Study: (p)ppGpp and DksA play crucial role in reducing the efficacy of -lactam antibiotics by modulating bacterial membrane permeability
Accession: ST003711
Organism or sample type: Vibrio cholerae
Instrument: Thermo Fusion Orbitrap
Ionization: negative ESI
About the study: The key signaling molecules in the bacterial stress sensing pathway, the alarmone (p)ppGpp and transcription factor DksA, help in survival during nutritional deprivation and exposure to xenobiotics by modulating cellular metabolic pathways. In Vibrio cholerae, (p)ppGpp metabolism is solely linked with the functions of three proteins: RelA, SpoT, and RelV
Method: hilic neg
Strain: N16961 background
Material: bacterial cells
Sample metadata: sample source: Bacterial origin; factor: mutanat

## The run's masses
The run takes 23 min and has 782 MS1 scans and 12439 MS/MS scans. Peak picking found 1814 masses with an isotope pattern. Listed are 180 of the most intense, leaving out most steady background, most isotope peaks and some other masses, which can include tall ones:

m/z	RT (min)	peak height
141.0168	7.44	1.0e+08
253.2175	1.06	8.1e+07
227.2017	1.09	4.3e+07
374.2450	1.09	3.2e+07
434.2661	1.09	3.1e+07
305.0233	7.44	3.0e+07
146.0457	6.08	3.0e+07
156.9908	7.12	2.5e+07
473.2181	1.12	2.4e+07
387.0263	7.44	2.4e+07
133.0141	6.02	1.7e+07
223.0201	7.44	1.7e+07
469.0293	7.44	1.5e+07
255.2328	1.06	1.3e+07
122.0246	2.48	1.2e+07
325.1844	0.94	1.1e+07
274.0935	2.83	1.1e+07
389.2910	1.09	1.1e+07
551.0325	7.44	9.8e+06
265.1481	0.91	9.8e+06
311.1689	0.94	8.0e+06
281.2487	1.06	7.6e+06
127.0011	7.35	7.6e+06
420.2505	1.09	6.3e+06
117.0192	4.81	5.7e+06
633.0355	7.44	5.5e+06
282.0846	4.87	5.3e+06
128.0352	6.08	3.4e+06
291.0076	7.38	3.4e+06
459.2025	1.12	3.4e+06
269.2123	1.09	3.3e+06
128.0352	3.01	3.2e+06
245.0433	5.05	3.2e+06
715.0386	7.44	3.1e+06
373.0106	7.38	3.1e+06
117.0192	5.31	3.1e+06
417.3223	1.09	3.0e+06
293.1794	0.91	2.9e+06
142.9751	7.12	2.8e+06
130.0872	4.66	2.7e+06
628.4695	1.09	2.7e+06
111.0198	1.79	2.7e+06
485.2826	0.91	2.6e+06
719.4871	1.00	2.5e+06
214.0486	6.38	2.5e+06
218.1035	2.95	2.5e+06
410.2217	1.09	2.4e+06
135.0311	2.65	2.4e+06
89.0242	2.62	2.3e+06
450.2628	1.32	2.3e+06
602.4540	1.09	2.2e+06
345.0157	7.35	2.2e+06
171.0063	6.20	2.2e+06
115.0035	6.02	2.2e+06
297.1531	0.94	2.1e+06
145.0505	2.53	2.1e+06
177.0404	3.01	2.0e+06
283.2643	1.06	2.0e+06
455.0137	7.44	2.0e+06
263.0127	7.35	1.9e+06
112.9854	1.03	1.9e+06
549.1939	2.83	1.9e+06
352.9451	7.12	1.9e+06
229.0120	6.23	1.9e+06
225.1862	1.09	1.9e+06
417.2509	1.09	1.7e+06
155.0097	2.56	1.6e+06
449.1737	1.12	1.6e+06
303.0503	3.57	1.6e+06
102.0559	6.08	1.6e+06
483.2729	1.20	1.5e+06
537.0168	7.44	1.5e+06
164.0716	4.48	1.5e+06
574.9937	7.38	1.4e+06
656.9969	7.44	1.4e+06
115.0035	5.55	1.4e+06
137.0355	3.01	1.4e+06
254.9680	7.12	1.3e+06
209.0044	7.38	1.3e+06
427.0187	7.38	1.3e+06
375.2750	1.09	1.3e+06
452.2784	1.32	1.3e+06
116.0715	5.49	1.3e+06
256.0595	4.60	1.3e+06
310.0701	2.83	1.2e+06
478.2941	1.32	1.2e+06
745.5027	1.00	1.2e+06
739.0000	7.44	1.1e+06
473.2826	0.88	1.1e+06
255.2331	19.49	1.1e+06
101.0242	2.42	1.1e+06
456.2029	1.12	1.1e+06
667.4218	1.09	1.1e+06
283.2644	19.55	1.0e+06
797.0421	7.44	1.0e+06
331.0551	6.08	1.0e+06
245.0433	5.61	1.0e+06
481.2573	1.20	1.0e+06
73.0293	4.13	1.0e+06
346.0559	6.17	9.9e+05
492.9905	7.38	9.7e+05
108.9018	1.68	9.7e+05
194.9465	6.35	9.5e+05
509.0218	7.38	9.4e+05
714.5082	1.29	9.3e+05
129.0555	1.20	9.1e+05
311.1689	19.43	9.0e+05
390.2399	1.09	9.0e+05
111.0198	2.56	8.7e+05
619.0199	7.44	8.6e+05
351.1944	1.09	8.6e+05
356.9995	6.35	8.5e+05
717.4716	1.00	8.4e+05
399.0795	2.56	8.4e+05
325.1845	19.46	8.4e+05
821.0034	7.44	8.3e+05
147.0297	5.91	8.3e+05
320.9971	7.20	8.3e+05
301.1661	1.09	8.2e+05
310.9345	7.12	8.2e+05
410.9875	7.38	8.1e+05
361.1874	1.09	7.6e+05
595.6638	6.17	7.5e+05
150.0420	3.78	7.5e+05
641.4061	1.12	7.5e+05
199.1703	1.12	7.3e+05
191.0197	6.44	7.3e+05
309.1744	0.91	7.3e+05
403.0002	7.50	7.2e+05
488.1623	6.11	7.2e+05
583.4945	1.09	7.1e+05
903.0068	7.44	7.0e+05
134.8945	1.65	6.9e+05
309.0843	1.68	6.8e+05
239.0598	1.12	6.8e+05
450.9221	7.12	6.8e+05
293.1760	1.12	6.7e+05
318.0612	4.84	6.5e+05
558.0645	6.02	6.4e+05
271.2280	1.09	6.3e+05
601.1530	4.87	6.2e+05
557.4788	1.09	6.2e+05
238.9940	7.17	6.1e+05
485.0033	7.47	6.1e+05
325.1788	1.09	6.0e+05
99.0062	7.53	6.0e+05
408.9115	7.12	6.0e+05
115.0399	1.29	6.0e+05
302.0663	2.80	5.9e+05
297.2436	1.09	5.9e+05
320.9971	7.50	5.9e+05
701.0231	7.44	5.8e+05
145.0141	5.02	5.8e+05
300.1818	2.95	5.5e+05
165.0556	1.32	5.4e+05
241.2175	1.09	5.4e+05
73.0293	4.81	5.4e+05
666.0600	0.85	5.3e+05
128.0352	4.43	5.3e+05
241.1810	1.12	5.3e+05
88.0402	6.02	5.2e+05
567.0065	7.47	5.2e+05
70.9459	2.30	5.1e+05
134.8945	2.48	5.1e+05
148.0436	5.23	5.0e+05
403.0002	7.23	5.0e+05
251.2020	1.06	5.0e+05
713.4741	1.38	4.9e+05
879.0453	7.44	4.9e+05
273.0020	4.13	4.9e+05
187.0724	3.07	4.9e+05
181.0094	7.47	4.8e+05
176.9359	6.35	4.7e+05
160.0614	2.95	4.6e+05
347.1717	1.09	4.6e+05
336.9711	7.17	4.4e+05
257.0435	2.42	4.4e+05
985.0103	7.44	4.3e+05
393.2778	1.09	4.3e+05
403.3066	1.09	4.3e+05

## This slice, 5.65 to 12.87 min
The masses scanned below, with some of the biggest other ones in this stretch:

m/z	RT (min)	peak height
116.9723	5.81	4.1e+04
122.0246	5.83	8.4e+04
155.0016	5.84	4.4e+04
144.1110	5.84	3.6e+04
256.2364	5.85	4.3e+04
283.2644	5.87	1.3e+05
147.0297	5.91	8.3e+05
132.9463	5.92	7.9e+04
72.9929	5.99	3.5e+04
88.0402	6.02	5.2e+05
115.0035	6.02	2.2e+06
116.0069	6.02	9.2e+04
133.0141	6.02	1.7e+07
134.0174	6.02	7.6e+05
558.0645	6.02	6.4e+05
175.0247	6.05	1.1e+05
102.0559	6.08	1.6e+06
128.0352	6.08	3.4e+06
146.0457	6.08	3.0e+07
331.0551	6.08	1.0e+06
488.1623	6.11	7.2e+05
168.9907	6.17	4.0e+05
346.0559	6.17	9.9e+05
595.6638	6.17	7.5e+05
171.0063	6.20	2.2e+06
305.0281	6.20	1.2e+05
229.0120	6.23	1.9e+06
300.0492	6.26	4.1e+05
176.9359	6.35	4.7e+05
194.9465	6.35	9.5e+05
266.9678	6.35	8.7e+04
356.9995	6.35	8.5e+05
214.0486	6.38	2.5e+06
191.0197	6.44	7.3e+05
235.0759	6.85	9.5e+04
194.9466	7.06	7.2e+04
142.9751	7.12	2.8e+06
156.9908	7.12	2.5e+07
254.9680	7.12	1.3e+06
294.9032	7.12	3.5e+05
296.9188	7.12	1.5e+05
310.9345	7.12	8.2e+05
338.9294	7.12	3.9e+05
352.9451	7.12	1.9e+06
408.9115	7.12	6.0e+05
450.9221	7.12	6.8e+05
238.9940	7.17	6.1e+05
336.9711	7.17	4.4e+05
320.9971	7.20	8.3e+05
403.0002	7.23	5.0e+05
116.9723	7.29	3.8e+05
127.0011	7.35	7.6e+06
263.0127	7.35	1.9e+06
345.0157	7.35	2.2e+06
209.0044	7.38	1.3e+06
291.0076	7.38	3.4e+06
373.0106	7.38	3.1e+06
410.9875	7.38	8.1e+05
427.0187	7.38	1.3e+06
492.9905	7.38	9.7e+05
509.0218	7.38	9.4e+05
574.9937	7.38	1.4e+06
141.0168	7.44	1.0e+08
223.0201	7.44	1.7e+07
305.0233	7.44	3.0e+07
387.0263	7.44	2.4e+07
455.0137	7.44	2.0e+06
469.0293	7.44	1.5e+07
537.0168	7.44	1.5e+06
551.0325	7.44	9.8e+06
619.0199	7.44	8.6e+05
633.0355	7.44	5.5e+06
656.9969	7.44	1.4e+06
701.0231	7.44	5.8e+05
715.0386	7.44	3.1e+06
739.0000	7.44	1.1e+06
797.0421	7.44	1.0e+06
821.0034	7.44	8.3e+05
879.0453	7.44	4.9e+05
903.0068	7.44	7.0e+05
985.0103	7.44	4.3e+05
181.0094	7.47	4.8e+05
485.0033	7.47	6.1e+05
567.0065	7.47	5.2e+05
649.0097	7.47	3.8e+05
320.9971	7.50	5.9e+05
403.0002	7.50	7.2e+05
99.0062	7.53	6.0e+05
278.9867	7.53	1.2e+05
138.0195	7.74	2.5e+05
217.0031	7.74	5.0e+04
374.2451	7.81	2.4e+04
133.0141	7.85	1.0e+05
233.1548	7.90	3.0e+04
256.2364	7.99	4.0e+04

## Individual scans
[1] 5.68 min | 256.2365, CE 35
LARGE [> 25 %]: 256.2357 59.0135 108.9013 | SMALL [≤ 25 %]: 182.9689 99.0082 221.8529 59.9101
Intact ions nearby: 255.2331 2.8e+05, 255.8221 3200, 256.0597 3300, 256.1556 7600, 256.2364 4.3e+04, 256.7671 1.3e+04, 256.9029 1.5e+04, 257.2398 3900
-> Ion formula C16H31O2-; adduct and structure open. The selected precursor is its M+1 isotope peak. The spectrum may be mixed.

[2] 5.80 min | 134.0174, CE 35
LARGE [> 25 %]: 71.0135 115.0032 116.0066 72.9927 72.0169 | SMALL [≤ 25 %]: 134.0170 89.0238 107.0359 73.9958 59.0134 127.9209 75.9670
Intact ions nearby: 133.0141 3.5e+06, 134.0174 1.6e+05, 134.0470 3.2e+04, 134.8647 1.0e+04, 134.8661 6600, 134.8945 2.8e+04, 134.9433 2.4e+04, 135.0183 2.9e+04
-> Likely Malic acid, O=C(O)CC(O)C(=O)O (C4H6O5, [M-H]-). The selected precursor is its M+1 isotope peak. Confidence 0.77.

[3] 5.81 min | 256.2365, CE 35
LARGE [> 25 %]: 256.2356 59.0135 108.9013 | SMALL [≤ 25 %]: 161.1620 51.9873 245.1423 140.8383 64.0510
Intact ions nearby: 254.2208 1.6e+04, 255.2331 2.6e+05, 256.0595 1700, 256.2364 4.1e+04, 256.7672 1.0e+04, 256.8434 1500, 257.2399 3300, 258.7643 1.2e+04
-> Ion formula C16H31O2-; adduct and structure open. The selected precursor is its M+1 isotope peak.

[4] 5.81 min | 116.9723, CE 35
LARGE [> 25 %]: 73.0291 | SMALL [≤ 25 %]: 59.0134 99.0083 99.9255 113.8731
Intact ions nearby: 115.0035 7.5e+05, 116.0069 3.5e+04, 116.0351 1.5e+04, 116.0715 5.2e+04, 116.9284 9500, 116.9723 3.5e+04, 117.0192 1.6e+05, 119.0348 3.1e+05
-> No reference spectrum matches. Formula: undetermined. The spectrum may be mixed.

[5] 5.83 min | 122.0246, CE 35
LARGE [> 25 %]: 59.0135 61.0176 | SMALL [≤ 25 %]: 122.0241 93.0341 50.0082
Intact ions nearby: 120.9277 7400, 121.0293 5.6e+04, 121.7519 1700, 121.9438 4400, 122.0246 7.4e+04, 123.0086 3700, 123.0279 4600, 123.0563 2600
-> Ion formula probably C6H4NO2-.

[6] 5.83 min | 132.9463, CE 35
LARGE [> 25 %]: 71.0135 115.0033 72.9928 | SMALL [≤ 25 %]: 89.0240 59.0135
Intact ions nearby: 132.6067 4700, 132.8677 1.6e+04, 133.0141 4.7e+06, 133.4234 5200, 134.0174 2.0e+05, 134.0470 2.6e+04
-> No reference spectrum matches. Formula: undetermined. The spectrum may be mixed.

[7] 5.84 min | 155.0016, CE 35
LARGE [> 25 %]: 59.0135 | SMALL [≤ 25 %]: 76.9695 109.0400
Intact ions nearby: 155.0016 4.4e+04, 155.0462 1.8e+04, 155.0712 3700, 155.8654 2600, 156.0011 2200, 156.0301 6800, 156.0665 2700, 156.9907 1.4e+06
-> Ion formula probably C3H7O5S-. This spectrum alone may not be enough to confirm it. Confidence 0.84.
Assigned peaks: m/z 59.0135 C2H3O2- (loss of CH4O3S)
Candidates for C3H8O5S [M-H]-, with the chance of each: LLQ, O=S(=O)(O)CC(O)CO 45%; 2,2-dihydroxypropane-1-sulfonic acid, CC(O)(O)CS(=O)(=O)O 3%; something else 52%

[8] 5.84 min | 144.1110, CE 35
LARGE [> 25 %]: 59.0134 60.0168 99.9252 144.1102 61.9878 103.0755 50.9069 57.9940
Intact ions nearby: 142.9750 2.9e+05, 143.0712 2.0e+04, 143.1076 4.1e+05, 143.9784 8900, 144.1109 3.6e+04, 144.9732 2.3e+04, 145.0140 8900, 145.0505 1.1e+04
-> Ion formula C8H15O2-; adduct and structure open. The selected precursor is its M+1 isotope peak.

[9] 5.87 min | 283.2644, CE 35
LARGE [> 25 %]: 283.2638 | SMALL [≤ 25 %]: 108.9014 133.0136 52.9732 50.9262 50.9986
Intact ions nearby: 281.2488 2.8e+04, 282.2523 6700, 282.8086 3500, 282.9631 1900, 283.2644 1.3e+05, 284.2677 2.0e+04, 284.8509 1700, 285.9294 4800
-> Ion formula probably C18H35O2-.

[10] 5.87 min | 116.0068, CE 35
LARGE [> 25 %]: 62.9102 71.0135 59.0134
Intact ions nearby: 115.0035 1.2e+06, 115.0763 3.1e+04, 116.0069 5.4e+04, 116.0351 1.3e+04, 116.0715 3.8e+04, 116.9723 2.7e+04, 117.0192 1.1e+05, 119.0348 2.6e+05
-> Ion C4H3O4-, likely [M-H]- of C4H4O4; structure open. The selected precursor is its M+1 isotope peak. Confidence 0.91. The spectrum may be mixed.

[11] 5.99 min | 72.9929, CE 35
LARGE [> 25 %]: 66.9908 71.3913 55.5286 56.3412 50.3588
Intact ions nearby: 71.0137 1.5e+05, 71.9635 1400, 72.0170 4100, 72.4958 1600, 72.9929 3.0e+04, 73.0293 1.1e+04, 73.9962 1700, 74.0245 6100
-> Ion formula probably C2HO3-. This ion alone may not settle the call. Much of the strong signal is not assigned to this ion.

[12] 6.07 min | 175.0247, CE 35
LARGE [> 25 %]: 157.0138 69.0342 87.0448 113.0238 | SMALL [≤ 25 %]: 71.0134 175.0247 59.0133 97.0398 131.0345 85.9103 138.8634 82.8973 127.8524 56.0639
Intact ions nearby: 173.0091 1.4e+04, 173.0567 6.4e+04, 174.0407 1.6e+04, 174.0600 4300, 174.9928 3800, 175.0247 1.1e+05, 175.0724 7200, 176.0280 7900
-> Level 2: Tricarballylic acid | C6H8O6 | [M-H]- | O=C(O)CC(CC(=O)O)C(=O)O.
Assigned peaks: m/z 175.0247 C6H7O6- precursor; m/z 157.0138 C6H5O5- (loss of H2O); m/z 131.0345 C5H7O4- (loss of CO2); m/z 113.0238 C5H5O3- (loss of CH2O3); m/z 87.0448 C4H7O2- (loss of C2O4); m/z 71.0134 C3H3O2-; m/z 69.0342 C4H5O-; m/z 59.0133 C2H3O2- acetate or sugar cross-ring ion

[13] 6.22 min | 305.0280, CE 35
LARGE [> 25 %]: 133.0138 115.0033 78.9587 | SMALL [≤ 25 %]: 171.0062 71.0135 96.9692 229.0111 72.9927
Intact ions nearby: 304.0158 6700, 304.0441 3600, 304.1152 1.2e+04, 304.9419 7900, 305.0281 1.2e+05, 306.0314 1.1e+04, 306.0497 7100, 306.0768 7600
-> Ion formula probably C7H14O11P-. Confidence 0.50.
Assigned peaks: m/z 171.0062 C3H8O6P-; m/z 133.0138 C4H5O5-; m/z 115.0033 C4H3O4-; m/z 96.9692 H2O4P-; m/z 78.9587 O3P-; m/z 71.0135 C3H3O2-

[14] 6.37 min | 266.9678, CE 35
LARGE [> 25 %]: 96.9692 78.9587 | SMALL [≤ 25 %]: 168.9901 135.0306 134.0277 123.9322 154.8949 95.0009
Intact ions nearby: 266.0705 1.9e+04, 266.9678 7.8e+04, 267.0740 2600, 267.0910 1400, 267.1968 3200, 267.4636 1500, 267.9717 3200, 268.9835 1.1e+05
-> Ion C3H9O10P2-, likely [M-H]- of C3H10O10P2; structure open. Confidence 0.90.
Assigned peaks: m/z 168.9901 C3H6O6P- (loss of H3PO4); m/z 96.9692 H2O4P-; m/z 78.9587 O3P-
Candidates for C3H10O10P2 [M-H]-, with the chance of each: (1,2-dihydroxy-3-phosphonooxypropyl) dihydrogen phosphate, O=P(O)(O)OCC(O)C(O)OP(=O)(O)O 24%; O=P(O)(O)OCC(O)(O)COP(=O)(O)O (in silico) 7%; something else 69%

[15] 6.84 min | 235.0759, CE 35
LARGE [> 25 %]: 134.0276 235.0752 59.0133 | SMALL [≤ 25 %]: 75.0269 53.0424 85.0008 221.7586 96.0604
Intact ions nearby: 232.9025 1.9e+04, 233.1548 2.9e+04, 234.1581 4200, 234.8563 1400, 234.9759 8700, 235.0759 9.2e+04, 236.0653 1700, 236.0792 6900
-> Ion C8H15N2O4S-, likely [M-H]- of C8H16N2O4S; structure open. Confidence 0.94. Class: Carboxylic acids and derivatives.
Assigned peaks: m/z 235.0752 C8H15N2O4S- precursor; m/z 134.0276 C4H8NO2S-; m/z 75.0269 C3H7S-; m/z 59.0133 C2H3O2-
Candidates for C8H16N2O4S [M-H]-, with the chance of each: homolanthionine, NC(CCSCCC(N)C(=O)O)C(=O)O 15%; something else 85%

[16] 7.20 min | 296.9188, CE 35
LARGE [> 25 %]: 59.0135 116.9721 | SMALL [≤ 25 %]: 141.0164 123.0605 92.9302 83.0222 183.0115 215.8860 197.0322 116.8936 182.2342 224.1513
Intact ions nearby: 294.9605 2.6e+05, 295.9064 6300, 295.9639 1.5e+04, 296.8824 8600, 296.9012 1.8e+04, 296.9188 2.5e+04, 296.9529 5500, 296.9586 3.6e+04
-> Reads as salt cluster ion (C3H8O9PK2-). A better scan would help confirm this. Confidence 0.93. The spectrum may be mixed.

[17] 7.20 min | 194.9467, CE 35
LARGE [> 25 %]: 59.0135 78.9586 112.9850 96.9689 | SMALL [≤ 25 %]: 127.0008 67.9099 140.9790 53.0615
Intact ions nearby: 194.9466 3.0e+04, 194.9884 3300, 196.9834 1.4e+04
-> Reads as inorganic or metal-containing ion. Confidence 0.80.

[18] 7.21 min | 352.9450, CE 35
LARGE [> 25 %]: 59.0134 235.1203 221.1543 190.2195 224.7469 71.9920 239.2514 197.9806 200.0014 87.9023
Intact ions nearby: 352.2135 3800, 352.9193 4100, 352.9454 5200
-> Reads as salt cluster ion (C6H12O10PK2-). A better scan would help confirm this. Confidence 0.91. The spectrum may be mixed.

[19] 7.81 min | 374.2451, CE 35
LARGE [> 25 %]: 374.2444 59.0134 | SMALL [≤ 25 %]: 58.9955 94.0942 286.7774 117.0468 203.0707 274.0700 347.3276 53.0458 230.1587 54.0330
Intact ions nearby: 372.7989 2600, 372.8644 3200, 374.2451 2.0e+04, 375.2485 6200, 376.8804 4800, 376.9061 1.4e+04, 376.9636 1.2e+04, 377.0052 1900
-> Ion formula probably C21H32N3O3-. This ion alone may not settle the call.

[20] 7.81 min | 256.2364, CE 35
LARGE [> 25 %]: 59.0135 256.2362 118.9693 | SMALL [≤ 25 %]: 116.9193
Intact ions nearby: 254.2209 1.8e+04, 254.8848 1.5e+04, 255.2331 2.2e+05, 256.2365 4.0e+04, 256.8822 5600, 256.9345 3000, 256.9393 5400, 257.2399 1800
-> Ion C16H31O2-, likely [M-H]- of C16H32O2; structure open. The selected precursor is its M+1 isotope peak. Confidence 0.74.

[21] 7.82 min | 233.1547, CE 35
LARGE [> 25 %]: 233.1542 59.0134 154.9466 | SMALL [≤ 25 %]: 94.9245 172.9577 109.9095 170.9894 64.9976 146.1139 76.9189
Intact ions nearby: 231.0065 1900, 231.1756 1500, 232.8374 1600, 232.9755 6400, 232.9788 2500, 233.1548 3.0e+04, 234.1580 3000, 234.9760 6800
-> Ion formula probably C15H21O2-. A better scan would help confirm this.

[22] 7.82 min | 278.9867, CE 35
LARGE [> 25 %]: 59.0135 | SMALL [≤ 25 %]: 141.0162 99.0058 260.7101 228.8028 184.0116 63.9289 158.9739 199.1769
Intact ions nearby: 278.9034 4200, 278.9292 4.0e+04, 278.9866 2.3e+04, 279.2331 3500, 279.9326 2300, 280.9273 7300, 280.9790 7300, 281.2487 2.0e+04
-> Reads as salt cluster ion (C4H10O9PNa2-). Confidence 0.97. The spectrum may be mixed.

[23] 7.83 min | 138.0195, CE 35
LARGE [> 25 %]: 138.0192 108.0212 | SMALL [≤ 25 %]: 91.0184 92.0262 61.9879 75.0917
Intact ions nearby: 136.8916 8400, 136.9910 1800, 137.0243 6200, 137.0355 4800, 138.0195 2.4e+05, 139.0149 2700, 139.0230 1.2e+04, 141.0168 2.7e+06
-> Ion C6H4NO3-, likely [M-H]- of C6H5NO3; structure open.

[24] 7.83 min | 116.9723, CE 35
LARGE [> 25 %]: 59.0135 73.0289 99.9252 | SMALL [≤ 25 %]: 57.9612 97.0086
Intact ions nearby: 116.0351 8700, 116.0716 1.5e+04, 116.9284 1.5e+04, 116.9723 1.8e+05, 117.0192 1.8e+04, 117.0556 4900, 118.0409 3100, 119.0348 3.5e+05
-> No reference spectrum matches. Formula: undetermined.

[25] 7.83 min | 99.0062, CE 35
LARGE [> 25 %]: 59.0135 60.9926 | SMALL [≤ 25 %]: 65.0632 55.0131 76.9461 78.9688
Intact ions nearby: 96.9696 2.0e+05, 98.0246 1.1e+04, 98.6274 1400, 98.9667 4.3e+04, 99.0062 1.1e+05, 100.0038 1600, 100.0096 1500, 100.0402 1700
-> Reads as salt cluster ion (C2H4O3Na-). A better scan would help confirm this. Confidence 0.95.

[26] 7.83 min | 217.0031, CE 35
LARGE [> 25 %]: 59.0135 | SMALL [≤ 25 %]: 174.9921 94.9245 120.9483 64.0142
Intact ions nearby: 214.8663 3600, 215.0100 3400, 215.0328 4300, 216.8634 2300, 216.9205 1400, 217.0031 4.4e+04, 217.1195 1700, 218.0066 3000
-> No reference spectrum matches. Formula candidates: C5H5N4O4S-, score 0.13; C4H11O6P2-, score 0.12. Neutral losses: C2H2O to 174.9921.

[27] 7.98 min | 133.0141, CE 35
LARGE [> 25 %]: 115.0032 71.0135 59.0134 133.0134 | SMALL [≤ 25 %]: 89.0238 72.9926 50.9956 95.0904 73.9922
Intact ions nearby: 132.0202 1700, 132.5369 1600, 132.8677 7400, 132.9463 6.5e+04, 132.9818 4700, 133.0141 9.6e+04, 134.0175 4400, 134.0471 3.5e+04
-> [M-H]- of Malic acid (C4H6O5); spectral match. O=C(O)CC(O)C(=O)O.
Assigned peaks: m/z 133.0134 C4H5O5- precursor; m/z 115.0032 C4H3O4- (loss of H2O); m/z 89.0238 C3H5O3- (loss of CO2); m/z 72.9926 C2HO3- (loss of C2H4O2); m/z 71.0135 C3H3O2- (loss of CH2O3); m/z 59.0134 C2H3O2- acetate or sugar cross-ring ion

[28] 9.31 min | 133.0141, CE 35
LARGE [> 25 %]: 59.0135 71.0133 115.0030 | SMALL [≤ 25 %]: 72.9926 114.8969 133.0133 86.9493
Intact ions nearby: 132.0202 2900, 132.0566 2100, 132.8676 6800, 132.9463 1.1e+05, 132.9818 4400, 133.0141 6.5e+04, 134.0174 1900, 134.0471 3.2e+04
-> Ion formula C4H5O5-; adduct and structure open. Confidence 1.00.
Assigned peaks: m/z 133.0133 C4H5O5- precursor; m/z 115.0030 C4H3O4- (loss of H2O); m/z 72.9926 C2HO3- (loss of C2H4O2); m/z 71.0133 C3H3O2- (loss of CH2O3); m/z 59.0135 C2H3O2- (loss of C2H2O3)

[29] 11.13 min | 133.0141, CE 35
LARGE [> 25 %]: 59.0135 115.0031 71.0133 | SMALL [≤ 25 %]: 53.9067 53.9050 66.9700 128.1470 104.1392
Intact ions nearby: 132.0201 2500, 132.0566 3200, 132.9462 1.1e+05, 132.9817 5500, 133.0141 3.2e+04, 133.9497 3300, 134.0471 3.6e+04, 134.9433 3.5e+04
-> Ion formula C4H5O5-; adduct and structure open. Confidence 1.00.
Assigned peaks: m/z 115.0031 C4H3O4- (loss of H2O); m/z 71.0133 C3H3O2- (loss of CH2O3); m/z 59.0135 C2H3O2- (loss of C2H2O3)

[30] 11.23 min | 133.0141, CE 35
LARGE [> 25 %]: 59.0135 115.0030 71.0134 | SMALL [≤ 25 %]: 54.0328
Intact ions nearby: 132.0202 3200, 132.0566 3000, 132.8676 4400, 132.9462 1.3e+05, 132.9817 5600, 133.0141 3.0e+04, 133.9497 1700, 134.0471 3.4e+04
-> Ion formula C4H5O5-; adduct and structure open. Confidence 1.00.
Assigned peaks: m/z 115.0030 C4H3O4- (loss of H2O); m/z 71.0134 C3H3O2- (loss of CH2O3); m/z 59.0135 C2H3O2- (loss of C2H2O3)

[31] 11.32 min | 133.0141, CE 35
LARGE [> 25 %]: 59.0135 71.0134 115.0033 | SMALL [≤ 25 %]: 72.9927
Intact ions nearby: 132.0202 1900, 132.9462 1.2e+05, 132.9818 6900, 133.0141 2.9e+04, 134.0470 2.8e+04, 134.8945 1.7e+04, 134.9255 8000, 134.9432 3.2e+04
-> Ion formula C4H5O5-; adduct and structure open. Confidence 1.00.
Assigned peaks: m/z 115.0033 C4H3O4- (loss of H2O); m/z 72.9927 C2HO3- (loss of C2H4O2); m/z 71.0134 C3H3O2- (loss of CH2O3); m/z 59.0135 C2H3O2- (loss of C2H2O3)

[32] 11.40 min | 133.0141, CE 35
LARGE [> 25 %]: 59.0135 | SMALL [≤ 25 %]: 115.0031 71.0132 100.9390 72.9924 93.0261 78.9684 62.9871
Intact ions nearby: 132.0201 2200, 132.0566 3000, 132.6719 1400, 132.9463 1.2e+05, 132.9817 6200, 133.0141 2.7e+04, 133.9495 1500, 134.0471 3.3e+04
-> Ion formula C4H5O5-; adduct and structure open. Confidence 1.00.
Assigned peaks: m/z 115.0031 C4H3O4- (loss of H2O); m/z 72.9924 C2HO3- (loss of C2H4O2); m/z 71.0132 C3H3O2- (loss of CH2O3); m/z 59.0135 C2H3O2- (loss of C2H2O3)

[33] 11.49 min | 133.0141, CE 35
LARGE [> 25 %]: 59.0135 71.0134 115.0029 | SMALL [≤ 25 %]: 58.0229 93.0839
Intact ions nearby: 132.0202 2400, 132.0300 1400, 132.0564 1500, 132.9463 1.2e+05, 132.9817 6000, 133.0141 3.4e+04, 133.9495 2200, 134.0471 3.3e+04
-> Ion formula C4H5O5-; adduct and structure open. Confidence 1.00.
Assigned peaks: m/z 115.0029 C4H3O4- (loss of H2O); m/z 71.0134 C3H3O2- (loss of CH2O3); m/z 59.0135 C2H3O2- (loss of C2H2O3)

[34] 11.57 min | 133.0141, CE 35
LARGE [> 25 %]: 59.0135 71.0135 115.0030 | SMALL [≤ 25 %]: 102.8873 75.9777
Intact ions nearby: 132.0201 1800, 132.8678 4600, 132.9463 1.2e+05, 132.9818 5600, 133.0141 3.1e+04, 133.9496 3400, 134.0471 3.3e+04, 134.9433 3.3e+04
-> Ion formula C4H5O5-; adduct and structure open. Confidence 1.00.
Assigned peaks: m/z 115.0030 C4H3O4- (loss of H2O); m/z 71.0135 C3H3O2- (loss of CH2O3); m/z 59.0135 C2H3O2- (loss of C2H2O3)

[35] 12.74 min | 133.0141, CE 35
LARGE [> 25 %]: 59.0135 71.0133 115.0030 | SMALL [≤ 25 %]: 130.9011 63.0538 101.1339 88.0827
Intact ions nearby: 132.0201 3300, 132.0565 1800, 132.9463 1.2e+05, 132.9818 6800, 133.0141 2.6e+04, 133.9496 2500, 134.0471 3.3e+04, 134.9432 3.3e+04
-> Ion formula C4H5O5-; adduct and structure open. Confidence 1.00.
Assigned peaks: m/z 115.0030 C4H3O4- (loss of H2O); m/z 71.0133 C3H3O2- (loss of CH2O3); m/z 59.0135 C2H3O2- (loss of C2H2O3)

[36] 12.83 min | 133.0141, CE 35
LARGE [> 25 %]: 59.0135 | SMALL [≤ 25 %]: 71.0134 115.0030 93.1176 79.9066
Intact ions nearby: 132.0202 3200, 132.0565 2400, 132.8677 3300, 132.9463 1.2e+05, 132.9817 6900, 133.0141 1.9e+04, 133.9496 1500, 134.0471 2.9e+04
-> Ion formula C4H5O5-; adduct and structure open. Confidence 0.99.
Assigned peaks: m/z 115.0030 C4H3O4- (loss of H2O); m/z 71.0134 C3H3O2- (loss of CH2O3); m/z 59.0135 C2H3O2- (loss of C2H2O3)

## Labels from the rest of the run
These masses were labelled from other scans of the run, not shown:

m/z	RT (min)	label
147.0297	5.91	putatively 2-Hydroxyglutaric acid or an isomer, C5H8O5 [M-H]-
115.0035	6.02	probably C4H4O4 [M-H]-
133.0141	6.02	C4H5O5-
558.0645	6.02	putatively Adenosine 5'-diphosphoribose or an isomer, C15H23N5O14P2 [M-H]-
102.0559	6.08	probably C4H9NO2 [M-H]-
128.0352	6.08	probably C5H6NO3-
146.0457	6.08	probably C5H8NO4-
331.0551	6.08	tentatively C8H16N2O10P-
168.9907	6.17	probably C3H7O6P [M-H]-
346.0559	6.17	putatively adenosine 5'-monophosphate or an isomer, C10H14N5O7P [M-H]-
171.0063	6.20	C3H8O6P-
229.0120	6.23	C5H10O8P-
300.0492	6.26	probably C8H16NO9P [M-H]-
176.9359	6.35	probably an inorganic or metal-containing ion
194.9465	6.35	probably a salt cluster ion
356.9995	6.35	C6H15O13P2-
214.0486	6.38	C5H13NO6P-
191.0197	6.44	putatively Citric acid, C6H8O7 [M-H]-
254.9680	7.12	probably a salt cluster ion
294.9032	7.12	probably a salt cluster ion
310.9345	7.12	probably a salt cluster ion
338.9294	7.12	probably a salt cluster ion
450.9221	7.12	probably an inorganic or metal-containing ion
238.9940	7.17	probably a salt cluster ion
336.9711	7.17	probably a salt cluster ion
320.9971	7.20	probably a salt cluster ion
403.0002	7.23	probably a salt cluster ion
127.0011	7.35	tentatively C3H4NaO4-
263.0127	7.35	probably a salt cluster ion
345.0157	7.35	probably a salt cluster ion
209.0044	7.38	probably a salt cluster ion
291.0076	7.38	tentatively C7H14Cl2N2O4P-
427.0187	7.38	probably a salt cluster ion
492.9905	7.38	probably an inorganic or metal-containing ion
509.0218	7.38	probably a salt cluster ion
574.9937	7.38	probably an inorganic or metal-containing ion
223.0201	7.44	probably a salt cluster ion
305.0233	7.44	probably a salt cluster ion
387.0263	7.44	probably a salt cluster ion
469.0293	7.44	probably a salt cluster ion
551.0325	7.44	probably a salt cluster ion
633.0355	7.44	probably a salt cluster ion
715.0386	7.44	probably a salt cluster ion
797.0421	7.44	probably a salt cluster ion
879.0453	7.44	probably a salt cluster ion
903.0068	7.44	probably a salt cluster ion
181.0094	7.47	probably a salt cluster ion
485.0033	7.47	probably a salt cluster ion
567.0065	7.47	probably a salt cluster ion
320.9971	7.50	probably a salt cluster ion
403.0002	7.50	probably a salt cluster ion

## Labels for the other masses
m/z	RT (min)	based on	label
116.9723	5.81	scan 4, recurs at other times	unknown (perhaps background, or a peak's tail)
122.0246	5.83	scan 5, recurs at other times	tentatively C6H4NO2- (perhaps background, or a peak's tail)
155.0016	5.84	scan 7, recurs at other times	tentatively C3H7O5S- (perhaps background, or a peak's tail)
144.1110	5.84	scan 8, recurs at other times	perhaps an isotope peak of C8H15O2- (perhaps background, or a peak's tail)
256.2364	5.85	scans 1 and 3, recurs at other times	perhaps an isotope peak of C16H31O2- (perhaps background, or a peak's tail)
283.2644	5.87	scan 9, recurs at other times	tentatively C18H35O2- (perhaps background, or a peak's tail)
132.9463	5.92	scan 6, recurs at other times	unknown (perhaps background, or a peak's tail)
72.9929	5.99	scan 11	tentatively C2HO3- (the spectrum may be mixed)
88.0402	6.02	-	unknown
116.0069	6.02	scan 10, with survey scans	probably an isotope peak of 115.0035
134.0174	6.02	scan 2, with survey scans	probably an isotope peak of 133.0141
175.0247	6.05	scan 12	putatively Tricarballylic acid, C6H8O6 [M-H]-
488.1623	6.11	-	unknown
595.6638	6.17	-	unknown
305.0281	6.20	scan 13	tentatively C7H14O11P-
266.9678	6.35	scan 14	probably C3H10O10P2 [M-H]-
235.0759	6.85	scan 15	probably C8H16N2O4S [M-H]-
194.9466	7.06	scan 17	probably an inorganic or metal-containing ion
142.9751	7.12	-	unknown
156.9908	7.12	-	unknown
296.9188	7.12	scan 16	probably a salt cluster ion
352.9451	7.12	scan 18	probably a salt cluster ion
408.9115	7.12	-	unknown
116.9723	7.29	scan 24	unknown
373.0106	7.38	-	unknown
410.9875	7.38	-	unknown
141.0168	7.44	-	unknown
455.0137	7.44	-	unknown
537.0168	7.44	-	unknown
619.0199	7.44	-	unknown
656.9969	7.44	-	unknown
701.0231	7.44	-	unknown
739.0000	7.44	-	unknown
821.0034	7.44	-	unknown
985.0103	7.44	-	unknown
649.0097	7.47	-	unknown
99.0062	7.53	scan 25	probably a salt cluster ion
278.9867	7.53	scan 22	probably a salt cluster ion
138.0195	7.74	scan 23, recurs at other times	probably C6H5NO3 [M-H]- (perhaps background, or a peak's tail)
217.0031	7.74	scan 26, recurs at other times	unknown (perhaps background, or a peak's tail)
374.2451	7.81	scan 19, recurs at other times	tentatively C21H32N3O3- (perhaps background, or a peak's tail)
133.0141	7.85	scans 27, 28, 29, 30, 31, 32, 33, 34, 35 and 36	putatively Malic acid, C4H6O5 [M-H]-
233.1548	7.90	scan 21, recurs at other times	tentatively C15H21O2- (perhaps background, or a peak's tail)
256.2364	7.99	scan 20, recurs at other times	perhaps an isotope peak of C16H31O2- (perhaps background, or a peak's tail)